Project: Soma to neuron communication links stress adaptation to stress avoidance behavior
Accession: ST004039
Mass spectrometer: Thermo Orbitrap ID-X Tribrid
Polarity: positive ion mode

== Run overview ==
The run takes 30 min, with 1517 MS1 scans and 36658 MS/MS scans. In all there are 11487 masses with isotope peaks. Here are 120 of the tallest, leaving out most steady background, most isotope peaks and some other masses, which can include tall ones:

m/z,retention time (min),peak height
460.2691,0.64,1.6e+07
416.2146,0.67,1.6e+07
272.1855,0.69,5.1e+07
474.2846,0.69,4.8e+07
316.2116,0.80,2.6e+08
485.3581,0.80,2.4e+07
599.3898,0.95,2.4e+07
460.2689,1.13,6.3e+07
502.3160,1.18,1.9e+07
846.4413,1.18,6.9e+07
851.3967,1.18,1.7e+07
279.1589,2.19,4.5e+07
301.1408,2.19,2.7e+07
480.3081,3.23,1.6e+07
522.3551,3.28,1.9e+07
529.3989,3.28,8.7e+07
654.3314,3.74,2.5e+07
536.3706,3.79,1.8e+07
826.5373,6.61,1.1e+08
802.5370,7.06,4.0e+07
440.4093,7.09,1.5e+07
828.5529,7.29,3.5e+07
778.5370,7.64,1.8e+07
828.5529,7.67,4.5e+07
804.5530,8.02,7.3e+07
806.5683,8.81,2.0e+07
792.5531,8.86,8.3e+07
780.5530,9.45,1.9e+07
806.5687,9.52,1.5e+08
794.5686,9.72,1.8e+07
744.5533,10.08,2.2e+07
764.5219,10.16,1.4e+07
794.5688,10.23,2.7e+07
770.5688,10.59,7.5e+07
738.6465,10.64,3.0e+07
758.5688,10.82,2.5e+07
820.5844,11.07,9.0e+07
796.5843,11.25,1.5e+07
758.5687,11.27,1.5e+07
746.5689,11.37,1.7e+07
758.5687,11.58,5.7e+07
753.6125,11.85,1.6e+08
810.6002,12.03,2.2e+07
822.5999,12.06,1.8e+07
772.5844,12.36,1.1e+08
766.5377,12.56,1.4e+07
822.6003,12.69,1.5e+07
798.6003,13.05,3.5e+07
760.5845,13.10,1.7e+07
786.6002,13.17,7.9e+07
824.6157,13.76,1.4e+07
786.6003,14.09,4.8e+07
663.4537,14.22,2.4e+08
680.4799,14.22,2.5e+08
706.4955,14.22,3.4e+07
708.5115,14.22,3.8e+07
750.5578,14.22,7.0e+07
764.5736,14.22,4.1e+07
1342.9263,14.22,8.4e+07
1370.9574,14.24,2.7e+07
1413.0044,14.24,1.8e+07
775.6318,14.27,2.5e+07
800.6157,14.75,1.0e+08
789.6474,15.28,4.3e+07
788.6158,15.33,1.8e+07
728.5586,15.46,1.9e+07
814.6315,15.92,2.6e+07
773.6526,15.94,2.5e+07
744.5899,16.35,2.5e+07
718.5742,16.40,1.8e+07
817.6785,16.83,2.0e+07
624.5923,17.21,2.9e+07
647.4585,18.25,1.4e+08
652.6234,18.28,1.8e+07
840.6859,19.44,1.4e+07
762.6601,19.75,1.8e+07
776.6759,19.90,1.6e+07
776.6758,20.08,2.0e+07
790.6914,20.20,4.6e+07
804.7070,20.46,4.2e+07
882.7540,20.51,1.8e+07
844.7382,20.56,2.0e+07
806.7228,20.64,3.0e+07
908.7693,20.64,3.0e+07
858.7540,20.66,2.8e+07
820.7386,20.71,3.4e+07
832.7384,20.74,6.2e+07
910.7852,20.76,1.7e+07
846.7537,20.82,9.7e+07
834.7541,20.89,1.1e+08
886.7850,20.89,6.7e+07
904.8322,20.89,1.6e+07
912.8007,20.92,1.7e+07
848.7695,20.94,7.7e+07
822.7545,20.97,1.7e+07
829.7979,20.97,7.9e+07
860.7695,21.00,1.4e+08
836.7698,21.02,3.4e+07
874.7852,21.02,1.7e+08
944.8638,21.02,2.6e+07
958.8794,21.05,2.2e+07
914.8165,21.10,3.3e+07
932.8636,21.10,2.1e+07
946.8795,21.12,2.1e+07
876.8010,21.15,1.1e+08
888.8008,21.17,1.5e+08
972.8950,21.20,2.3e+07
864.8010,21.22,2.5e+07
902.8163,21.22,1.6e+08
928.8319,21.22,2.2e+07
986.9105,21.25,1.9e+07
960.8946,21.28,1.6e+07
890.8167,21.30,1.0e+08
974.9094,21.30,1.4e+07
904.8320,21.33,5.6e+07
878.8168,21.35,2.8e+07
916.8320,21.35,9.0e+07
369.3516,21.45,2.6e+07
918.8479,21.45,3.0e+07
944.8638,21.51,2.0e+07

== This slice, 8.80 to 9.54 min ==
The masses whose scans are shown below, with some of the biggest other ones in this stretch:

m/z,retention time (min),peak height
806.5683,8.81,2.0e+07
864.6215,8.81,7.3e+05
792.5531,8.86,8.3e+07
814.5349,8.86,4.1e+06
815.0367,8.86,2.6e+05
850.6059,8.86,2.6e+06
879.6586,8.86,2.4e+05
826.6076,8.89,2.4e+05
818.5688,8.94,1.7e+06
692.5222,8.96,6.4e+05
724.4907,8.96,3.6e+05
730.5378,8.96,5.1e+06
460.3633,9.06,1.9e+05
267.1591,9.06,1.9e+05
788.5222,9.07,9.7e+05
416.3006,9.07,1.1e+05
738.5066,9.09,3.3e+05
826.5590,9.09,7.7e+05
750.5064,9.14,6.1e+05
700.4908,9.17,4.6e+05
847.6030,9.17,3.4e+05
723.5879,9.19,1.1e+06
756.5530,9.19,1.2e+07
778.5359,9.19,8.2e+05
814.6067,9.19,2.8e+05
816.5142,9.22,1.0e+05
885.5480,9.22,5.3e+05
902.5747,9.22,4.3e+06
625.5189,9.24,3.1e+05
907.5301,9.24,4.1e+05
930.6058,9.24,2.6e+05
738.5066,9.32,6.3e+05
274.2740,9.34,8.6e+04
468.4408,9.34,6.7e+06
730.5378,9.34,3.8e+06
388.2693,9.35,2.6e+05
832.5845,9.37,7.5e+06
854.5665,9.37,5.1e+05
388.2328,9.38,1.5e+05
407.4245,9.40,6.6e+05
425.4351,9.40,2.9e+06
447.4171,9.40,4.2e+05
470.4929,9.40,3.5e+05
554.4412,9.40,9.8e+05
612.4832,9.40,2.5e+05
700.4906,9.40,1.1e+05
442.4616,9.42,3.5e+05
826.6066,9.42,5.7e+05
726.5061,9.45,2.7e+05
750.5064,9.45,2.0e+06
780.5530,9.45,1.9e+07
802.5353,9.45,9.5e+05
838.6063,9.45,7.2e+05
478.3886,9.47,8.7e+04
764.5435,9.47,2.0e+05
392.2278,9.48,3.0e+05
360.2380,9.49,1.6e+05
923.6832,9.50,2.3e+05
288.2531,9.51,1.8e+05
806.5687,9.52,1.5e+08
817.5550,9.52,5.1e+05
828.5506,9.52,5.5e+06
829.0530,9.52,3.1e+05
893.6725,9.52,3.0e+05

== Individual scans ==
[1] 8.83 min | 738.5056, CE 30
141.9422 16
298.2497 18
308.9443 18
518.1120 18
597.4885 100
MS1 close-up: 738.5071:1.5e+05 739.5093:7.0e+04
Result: Fragments are those of a phosphatidylethanolamine. Mass fits PE 36:5, C41H72NO8P, as [M+H]+.
Peak formulas, by exact mass:
- 597.4885 C39H65O4+

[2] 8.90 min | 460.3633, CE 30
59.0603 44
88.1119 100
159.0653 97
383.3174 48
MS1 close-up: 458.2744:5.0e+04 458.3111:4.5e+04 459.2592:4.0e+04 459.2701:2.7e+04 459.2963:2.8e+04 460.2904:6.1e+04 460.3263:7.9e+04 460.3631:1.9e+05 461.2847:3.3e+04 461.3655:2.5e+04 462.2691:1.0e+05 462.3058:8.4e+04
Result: The ion is C25H50NO6+. Likely class: Glycerolipids.
Peak formulas, by exact mass:
- 159.0653 C7H11O4+

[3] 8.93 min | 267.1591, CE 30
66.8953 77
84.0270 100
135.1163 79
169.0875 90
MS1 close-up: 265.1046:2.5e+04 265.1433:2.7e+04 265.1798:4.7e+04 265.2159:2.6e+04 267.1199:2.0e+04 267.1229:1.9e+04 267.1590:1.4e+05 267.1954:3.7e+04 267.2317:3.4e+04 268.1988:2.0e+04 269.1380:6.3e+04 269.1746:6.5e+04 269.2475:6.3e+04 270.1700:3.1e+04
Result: Ion formula probably C15H23O4+. A better scan would help confirm this. Some main peaks are unassigned, so the spectrum may be mixed.

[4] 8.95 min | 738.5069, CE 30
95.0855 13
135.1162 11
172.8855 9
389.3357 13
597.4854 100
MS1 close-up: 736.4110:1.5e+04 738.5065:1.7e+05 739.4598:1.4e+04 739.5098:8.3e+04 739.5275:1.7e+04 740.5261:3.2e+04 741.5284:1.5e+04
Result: [M+H]+ of PE 36:5, C41H72NO8P (rule-based lipid annotation).
Peak formulas, by exact mass:
- 95.0855 C7H11+
- 135.1162 C10H15+

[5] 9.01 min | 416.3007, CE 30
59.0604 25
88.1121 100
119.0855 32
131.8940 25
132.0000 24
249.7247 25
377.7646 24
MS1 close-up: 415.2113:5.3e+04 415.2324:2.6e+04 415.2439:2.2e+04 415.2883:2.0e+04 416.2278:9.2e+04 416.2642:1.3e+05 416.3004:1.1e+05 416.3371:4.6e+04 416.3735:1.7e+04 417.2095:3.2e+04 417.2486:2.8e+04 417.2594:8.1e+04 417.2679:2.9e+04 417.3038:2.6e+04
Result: Formula candidates: C22H42NO6+ 0.39. Low-mass fragments fit 119.0855 C9H11+, 88.1121 C5H14N+, 59.0604 C2H7N2+. The spectrum may be mixed.

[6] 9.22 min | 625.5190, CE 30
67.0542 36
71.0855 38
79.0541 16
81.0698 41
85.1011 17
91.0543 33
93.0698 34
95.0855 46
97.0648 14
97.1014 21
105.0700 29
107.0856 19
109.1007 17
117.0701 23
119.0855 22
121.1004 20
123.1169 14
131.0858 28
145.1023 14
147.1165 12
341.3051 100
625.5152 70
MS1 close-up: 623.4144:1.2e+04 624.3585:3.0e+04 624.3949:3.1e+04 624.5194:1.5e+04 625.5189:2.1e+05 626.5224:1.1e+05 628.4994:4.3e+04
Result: Ion formula probably C41H69O4+.
Peak formulas, by exact mass:
- 67.0542 C5H7+
- 71.0855 C5H11+
- 79.0541 C6H7+
- 81.0698 C6H9+
- 85.1011 C6H13+
- 91.0543 C7H7+
- 93.0698 C7H9+
- 95.0855 C7H11+
- 97.0648 C6H9O+
- 97.1014 C7H13+
- 105.0700 C8H9+
- 107.0856 C8H11+
- 109.1007 C8H13+
- 117.0701 C9H9+
- 119.0855 C9H11+
- 121.1004 C9H13+
- 123.1169 C9H15+
- 131.0858 C10H11+
- 147.1165 C11H15+
- 341.3051 C21H41O3+
- 625.5152 precursor

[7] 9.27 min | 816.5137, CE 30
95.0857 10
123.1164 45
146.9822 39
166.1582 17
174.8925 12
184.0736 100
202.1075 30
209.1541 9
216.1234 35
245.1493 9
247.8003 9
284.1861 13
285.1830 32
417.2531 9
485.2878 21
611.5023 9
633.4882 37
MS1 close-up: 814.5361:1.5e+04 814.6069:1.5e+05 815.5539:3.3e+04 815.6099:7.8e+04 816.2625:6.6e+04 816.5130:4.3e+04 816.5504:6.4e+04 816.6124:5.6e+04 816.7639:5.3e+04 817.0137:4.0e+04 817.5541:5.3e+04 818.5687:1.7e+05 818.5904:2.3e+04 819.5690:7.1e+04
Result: Low-mass fragments fit 123.1164 C9H15+, 95.0857 C7H11+. The spectrum may be mixed.

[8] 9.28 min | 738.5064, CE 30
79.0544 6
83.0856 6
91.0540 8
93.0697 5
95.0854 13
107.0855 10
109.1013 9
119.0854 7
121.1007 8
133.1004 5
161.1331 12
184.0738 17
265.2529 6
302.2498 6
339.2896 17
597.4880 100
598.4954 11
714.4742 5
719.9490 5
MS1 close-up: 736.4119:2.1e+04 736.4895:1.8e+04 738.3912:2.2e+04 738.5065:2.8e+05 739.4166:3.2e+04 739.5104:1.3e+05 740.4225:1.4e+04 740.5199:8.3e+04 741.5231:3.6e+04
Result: The ion is C41H73NO8P+.
Peak formulas, by exact mass:
- 79.0544 C6H7+
- 83.0856 C6H11+
- 91.0540 C7H7+
- 93.0697 C7H9+
- 95.0854 C7H11+
- 107.0855 C8H11+
- 109.1013 C8H13+
- 119.0854 C9H11+
- 121.1007 C9H13+
- 133.1004 C10H13+
- 161.1331 C12H17+
- 184.0738 C5H15NO4P+
- 265.2529 C18H33O+
- 339.2896 C21H39O3+
- 597.4880 C39H65O4+
- 598.4954 C35H69NO4P+

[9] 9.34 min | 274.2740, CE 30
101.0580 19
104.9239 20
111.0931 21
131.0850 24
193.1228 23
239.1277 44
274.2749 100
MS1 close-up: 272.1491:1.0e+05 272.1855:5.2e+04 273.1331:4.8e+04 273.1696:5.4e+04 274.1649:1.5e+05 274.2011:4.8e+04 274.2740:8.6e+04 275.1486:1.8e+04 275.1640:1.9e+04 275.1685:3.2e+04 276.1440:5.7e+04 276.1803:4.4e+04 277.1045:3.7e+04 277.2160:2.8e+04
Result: Ion formula probably C16H36NO2+. Some main peaks are unassigned, so the spectrum may be mixed. The spectrum may be mixed.

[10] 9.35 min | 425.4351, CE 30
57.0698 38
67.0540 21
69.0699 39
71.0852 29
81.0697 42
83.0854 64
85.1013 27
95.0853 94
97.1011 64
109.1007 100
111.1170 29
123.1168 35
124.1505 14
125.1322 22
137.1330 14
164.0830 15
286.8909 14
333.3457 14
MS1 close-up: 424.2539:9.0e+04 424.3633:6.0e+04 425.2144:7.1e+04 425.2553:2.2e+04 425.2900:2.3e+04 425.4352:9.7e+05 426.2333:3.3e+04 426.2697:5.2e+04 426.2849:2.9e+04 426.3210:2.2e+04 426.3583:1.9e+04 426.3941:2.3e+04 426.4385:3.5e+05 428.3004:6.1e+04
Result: Ion C28H57O2+, likely [M+H]+ of C28H56O2; structure open.
Peak formulas, by exact mass:
- 57.0698 C4H9+
- 67.0540 C5H7+
- 69.0699 C5H9+
- 71.0852 C5H11+
- 81.0697 C6H9+
- 83.0854 C6H11+
- 85.1013 C6H13+
- 95.0853 C7H11+
- 97.1011 C7H13+
- 109.1007 C8H13+
- 111.1170 C8H15+
- 123.1168 C9H15+
- 125.1322 C9H17+
- 137.1330 C10H17+
Chance of each structure for C28H56O2 [M+H]+:
- 5% octacos-11-ene-1,28-diol, OCCCCCCCCCCC=CCCCCCCCCCCCCCCCCO
- 4% 16-hydroxy-26-methylheptacosan-2-one, CC(=O)CCCCCCCCCCCCCC(O)CCCCCCCCCC(C)C
- 4% octacos-10-ene-1,12-diol, CCCCCCCCCCCCCCCCC(O)C=CCCCCCCCCCO
- 3% 5-hydroxyoctacosan-9-one, CCCCCCCCCCCCCCCCCCCC(=O)CCCC(O)CCCC
- 84% other

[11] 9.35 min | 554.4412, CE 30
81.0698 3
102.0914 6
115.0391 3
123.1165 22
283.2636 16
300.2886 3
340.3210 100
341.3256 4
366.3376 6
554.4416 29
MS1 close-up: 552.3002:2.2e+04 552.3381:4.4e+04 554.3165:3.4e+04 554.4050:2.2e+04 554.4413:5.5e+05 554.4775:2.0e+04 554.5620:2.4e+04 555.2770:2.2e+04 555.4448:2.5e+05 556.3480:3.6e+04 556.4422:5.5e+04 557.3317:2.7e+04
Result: The ion is C32H60NO6+. Likely class: Fatty Acyls.
Peak formulas, by exact mass:
- 102.0914 C5H12NO+
- 123.1165 C9H15+
- 283.2636 C18H35O2+
- 340.3210 C21H42NO2+
- 554.4416 precursor

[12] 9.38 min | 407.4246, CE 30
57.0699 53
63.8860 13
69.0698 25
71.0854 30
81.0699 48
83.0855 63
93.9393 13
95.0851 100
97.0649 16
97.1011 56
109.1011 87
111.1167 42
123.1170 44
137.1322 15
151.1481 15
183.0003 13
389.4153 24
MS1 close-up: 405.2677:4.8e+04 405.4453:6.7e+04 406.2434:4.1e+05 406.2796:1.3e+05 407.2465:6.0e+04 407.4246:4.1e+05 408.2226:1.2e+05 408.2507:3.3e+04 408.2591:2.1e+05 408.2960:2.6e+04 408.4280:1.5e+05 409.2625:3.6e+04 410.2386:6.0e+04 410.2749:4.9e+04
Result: Elutes with scan 10, and the two masses fit one molecule, C28H56O2, as [M+H]+ there and [M+H-H2O]+ here. So this ion is probably C28H55O+.
Peak formulas, by exact mass:
- 57.0699 C4H9+
- 69.0698 C5H9+
- 71.0854 C5H11+
- 81.0699 C6H9+
- 83.0855 C6H11+
- 95.0851 C7H11+
- 97.0649 C6H9O+
- 97.1011 C7H13+
- 109.1011 C8H13+
- 111.1167 C8H15+
- 123.1170 C9H15+
- 137.1322 C10H17+
- 151.1481 C11H19+

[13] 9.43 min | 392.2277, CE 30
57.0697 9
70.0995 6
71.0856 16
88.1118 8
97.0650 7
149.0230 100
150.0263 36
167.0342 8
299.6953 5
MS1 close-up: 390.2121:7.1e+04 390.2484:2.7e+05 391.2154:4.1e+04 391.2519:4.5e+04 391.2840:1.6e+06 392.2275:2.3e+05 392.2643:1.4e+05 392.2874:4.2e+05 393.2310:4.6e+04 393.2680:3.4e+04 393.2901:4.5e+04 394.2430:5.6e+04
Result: Ion formula probably C18H34NO8+. The call may need more than this one scan. The spectrum may be mixed.
Peak formulas, by exact mass:
- 57.0697 C4H9+
- 71.0856 C5H11+
- 97.0650 C6H9O+
- 149.0230 C8H5O3+
- 167.0342 C8H7O4+

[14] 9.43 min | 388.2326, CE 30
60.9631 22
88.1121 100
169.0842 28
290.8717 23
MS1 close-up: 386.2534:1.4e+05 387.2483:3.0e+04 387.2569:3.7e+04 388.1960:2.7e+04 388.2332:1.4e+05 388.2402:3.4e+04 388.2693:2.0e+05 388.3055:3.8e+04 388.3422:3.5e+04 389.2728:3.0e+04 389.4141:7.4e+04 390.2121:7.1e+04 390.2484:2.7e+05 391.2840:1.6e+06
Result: Ion formula probably C19H34NO7+. Another ion of the same compound would help confirm this. The spectrum may be mixed.
Peak formulas, by exact mass:
- 88.1121 C5H14N+

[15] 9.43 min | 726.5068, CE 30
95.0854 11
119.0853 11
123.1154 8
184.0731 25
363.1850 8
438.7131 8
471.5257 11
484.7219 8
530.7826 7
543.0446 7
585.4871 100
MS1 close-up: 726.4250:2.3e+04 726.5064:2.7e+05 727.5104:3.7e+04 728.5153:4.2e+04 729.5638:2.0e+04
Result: Ion formula probably C40H73NO8P+.
Peak formulas, by exact mass:
- 95.0854 C7H11+
- 119.0853 C9H11+
- 184.0731 C5H15NO4P+
- 585.4871 C38H65O4+

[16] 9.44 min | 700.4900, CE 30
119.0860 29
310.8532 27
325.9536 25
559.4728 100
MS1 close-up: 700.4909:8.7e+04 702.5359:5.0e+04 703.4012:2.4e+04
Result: Ion formula probably C38H71NO8P+.
Peak formulas, by exact mass:
- 119.0860 C9H11+

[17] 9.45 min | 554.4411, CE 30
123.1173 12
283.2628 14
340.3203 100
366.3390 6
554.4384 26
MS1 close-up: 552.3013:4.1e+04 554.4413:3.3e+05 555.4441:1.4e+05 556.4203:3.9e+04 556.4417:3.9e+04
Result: The ion is C32H60NO6+. A better scan would help confirm this.
Peak formulas, by exact mass:
- 123.1173 C9H15+
- 283.2628 C18H35O2+
- 340.3203 C21H42NO2+
- 554.4384 precursor

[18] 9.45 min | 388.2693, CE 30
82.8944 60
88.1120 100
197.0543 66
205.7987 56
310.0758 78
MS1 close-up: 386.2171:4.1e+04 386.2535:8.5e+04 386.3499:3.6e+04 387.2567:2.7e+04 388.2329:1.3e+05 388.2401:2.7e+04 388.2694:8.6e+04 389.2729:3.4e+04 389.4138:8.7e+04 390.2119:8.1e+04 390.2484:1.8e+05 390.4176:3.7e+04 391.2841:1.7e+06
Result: Ion formula probably C20H38NO6+. Another ion of the same compound would help confirm this. Some main peaks are unassigned, so the spectrum may be mixed. The spectrum may be mixed.

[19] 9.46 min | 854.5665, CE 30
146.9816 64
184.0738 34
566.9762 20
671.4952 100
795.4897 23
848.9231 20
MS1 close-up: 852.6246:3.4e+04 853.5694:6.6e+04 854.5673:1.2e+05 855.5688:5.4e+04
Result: Ion C48H82NNaO8P+, likely [M+Na]+ of C48H82NO8P; structure open.
Peak formulas, by exact mass:
- 146.9816 C2H5NaO4P+

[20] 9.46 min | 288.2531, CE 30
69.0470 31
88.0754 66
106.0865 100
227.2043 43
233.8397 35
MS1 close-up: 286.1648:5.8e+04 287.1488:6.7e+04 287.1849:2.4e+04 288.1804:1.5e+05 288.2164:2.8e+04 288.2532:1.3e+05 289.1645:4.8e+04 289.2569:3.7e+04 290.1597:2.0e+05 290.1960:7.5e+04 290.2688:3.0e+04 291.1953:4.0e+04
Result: Tentatively Lauryl diethanolamide, CCCCCCCCCCCC(=O)N(CCO)CCO or a related isomer (C16H33NO3, [M+H]+). The spectrum may be mixed.
Peak formulas, by exact mass:
- 88.0754 C4H10NO+
- 106.0865 C4H12NO2+
Chance of each structure for C16H33NO3 [M+H]+:
- 32% Lauryl diethanolamide, CCCCCCCCCCCC(=O)N(CCO)CCO
- 68% other

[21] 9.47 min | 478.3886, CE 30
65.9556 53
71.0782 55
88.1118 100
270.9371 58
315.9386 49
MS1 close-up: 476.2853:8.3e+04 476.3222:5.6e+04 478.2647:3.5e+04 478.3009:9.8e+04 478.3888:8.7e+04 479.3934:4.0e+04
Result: Ion formula probably C29H52NO4+. Some main peaks are unassigned, so the spectrum may be mixed. The spectrum may be mixed.

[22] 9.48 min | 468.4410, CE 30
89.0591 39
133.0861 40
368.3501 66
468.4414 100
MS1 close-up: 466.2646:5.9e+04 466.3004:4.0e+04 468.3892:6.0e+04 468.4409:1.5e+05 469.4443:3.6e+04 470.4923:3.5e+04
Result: The ion is C29H58NO3+.

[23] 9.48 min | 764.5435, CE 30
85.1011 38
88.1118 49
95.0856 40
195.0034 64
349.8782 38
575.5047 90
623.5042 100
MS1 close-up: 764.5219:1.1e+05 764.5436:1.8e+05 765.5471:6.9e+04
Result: Ion formula probably C40H79NO10P+.
Peak formulas, by exact mass:
- 85.1011 C6H13+
- 95.0856 C7H11+
- 623.5042 C37H70NO4P+•

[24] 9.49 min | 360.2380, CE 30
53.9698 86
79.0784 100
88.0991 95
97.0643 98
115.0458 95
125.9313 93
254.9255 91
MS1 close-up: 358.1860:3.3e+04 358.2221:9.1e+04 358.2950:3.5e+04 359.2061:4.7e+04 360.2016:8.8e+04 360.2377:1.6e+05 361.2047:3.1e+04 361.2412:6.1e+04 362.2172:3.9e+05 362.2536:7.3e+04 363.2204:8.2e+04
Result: Ion formula probably C18H34NO6+. Another ion of the same compound would help confirm this. Some main peaks are unassigned, so the spectrum may be mixed.

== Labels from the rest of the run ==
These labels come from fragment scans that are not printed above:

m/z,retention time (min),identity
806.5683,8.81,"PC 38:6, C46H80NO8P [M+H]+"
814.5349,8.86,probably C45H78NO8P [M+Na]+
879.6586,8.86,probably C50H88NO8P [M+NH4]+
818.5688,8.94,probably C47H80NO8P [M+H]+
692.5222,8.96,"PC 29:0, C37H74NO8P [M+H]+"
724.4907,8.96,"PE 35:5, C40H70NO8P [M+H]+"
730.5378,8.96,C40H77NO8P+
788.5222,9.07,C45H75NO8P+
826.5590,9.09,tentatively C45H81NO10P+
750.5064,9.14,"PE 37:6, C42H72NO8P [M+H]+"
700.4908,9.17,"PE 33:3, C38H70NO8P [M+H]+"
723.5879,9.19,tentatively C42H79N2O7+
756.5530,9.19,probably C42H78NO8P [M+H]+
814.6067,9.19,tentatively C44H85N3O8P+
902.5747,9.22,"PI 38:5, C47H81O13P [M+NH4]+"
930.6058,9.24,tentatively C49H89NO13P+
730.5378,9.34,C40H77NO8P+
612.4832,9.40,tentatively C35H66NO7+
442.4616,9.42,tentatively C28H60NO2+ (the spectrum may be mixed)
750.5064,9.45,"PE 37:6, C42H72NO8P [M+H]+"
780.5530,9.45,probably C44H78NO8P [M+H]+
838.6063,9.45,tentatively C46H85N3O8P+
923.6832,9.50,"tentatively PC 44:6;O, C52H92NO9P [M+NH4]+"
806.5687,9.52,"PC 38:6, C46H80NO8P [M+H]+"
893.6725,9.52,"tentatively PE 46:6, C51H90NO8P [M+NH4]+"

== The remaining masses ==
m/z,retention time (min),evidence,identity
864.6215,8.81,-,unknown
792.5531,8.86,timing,probably [M+H]+ of the molecule that gives 814.5349 (C45H78NO8P)
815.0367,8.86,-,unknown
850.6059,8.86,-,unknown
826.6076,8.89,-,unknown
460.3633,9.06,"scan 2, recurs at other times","C25H50NO6+ (perhaps background, or a peak's tail)"
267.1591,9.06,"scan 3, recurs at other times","tentatively C15H23O4+ (the spectrum may be mixed) (perhaps background, or a peak's tail)"
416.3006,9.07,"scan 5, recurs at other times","unknown (perhaps background, or a peak's tail)"
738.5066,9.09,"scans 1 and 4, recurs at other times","PE 36:5, C41H72NO8P [M+H]+ (perhaps background, or a peak's tail)"
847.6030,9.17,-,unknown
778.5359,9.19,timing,probably [M+Na]+ of the molecule that gives 756.5530 (C42H78NO8P)
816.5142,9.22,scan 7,unknown
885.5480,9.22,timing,probably [M+H]+ of the molecule that gives 902.5747 (PI 38:5)
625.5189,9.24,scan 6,tentatively C41H69O4+
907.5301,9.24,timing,probably [M+Na]+ of the molecule that gives 902.5747 (PI 38:5)
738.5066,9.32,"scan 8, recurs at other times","C41H73NO8P+ (perhaps background, or a peak's tail)"
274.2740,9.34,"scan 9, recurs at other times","tentatively C16H36NO2+ (the spectrum may be mixed) (perhaps background, or a peak's tail)"
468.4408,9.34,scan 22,C29H58NO3+
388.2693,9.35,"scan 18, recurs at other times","tentatively C20H38NO6+ (the spectrum may be mixed) (perhaps background, or a peak's tail)"
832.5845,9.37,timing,probably [M+H]+ of the molecule that gives 854.5665 (C48H82NO8P)
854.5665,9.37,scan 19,probably C48H82NO8P [M+Na]+
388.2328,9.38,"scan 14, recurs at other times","tentatively C19H34NO7+ (the spectrum may be mixed) (perhaps background, or a peak's tail)"
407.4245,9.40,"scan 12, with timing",probably [M+H-H2O]+ of the molecule that gives 425.4351 (C28H56O2)
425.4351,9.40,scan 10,probably C28H56O2 [M+H]+
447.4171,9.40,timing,probably [M+Na]+ of the molecule that gives 425.4351 (C28H56O2)
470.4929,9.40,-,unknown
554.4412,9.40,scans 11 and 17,C32H60NO6+
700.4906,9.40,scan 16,tentatively C38H71NO8P+
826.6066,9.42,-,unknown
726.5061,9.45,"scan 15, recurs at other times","tentatively C40H73NO8P+ (perhaps background, or a peak's tail)"
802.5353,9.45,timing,probably [M+Na]+ of the molecule that gives 780.5530 (C44H78NO8P)
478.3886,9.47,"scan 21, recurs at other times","tentatively C29H52NO4+ (the spectrum may be mixed) (perhaps background, or a peak's tail)"
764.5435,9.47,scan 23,tentatively C40H79NO10P+
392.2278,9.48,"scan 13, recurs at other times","tentatively C18H34NO8+ (the spectrum may be mixed) (perhaps background, or a peak's tail)"
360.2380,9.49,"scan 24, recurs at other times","tentatively C18H34NO6+ (the spectrum may be mixed) (perhaps background, or a peak's tail)"
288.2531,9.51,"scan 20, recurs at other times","tentatively Lauryl diethanolamide or an isomer, C16H33NO3 [M+H]+ (the spectrum may be mixed), usually a lab contaminant (perhaps background, or a peak's tail)"
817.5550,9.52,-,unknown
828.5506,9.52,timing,probably [M+Na]+ of the molecule that gives 806.5687 (PC 38:6)
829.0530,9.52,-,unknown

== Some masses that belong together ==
- At 8.86 min, 2 masses probably come from one molecule, C45H78NO8P: 814.5349 [M+Na]+ and 792.5531 [M+H]+.
- At 9.19 min, 2 masses probably come from one molecule, C42H78NO8P: 756.5530 [M+H]+ and 778.5359 [M+Na]+.
- At 9.22 min, 3 masses probably come from one molecule, PI 38:5 (C47H81O13P): 902.5747 [M+NH4]+, 885.5480 [M+H]+ and 907.5301 [M+Na]+.
- At 9.37 min, 2 masses probably come from one molecule, C48H82NO8P: 854.5665 [M+Na]+ and 832.5845 [M+H]+.
- At 9.40 min, 3 masses probably come from one molecule, C28H56O2: 425.4351 [M+H]+, 447.4171 [M+Na]+ and 407.4245 [M+H-H2O]+.
- At 9.45 min, 2 masses probably come from one molecule, C44H78NO8P: 780.5530 [M+H]+ and 802.5353 [M+Na]+.
- At 9.52 min, 2 masses probably come from one molecule, PC 38:6 (C46H80NO8P): 806.5687 [M+H]+ and 828.5506 [M+Na]+.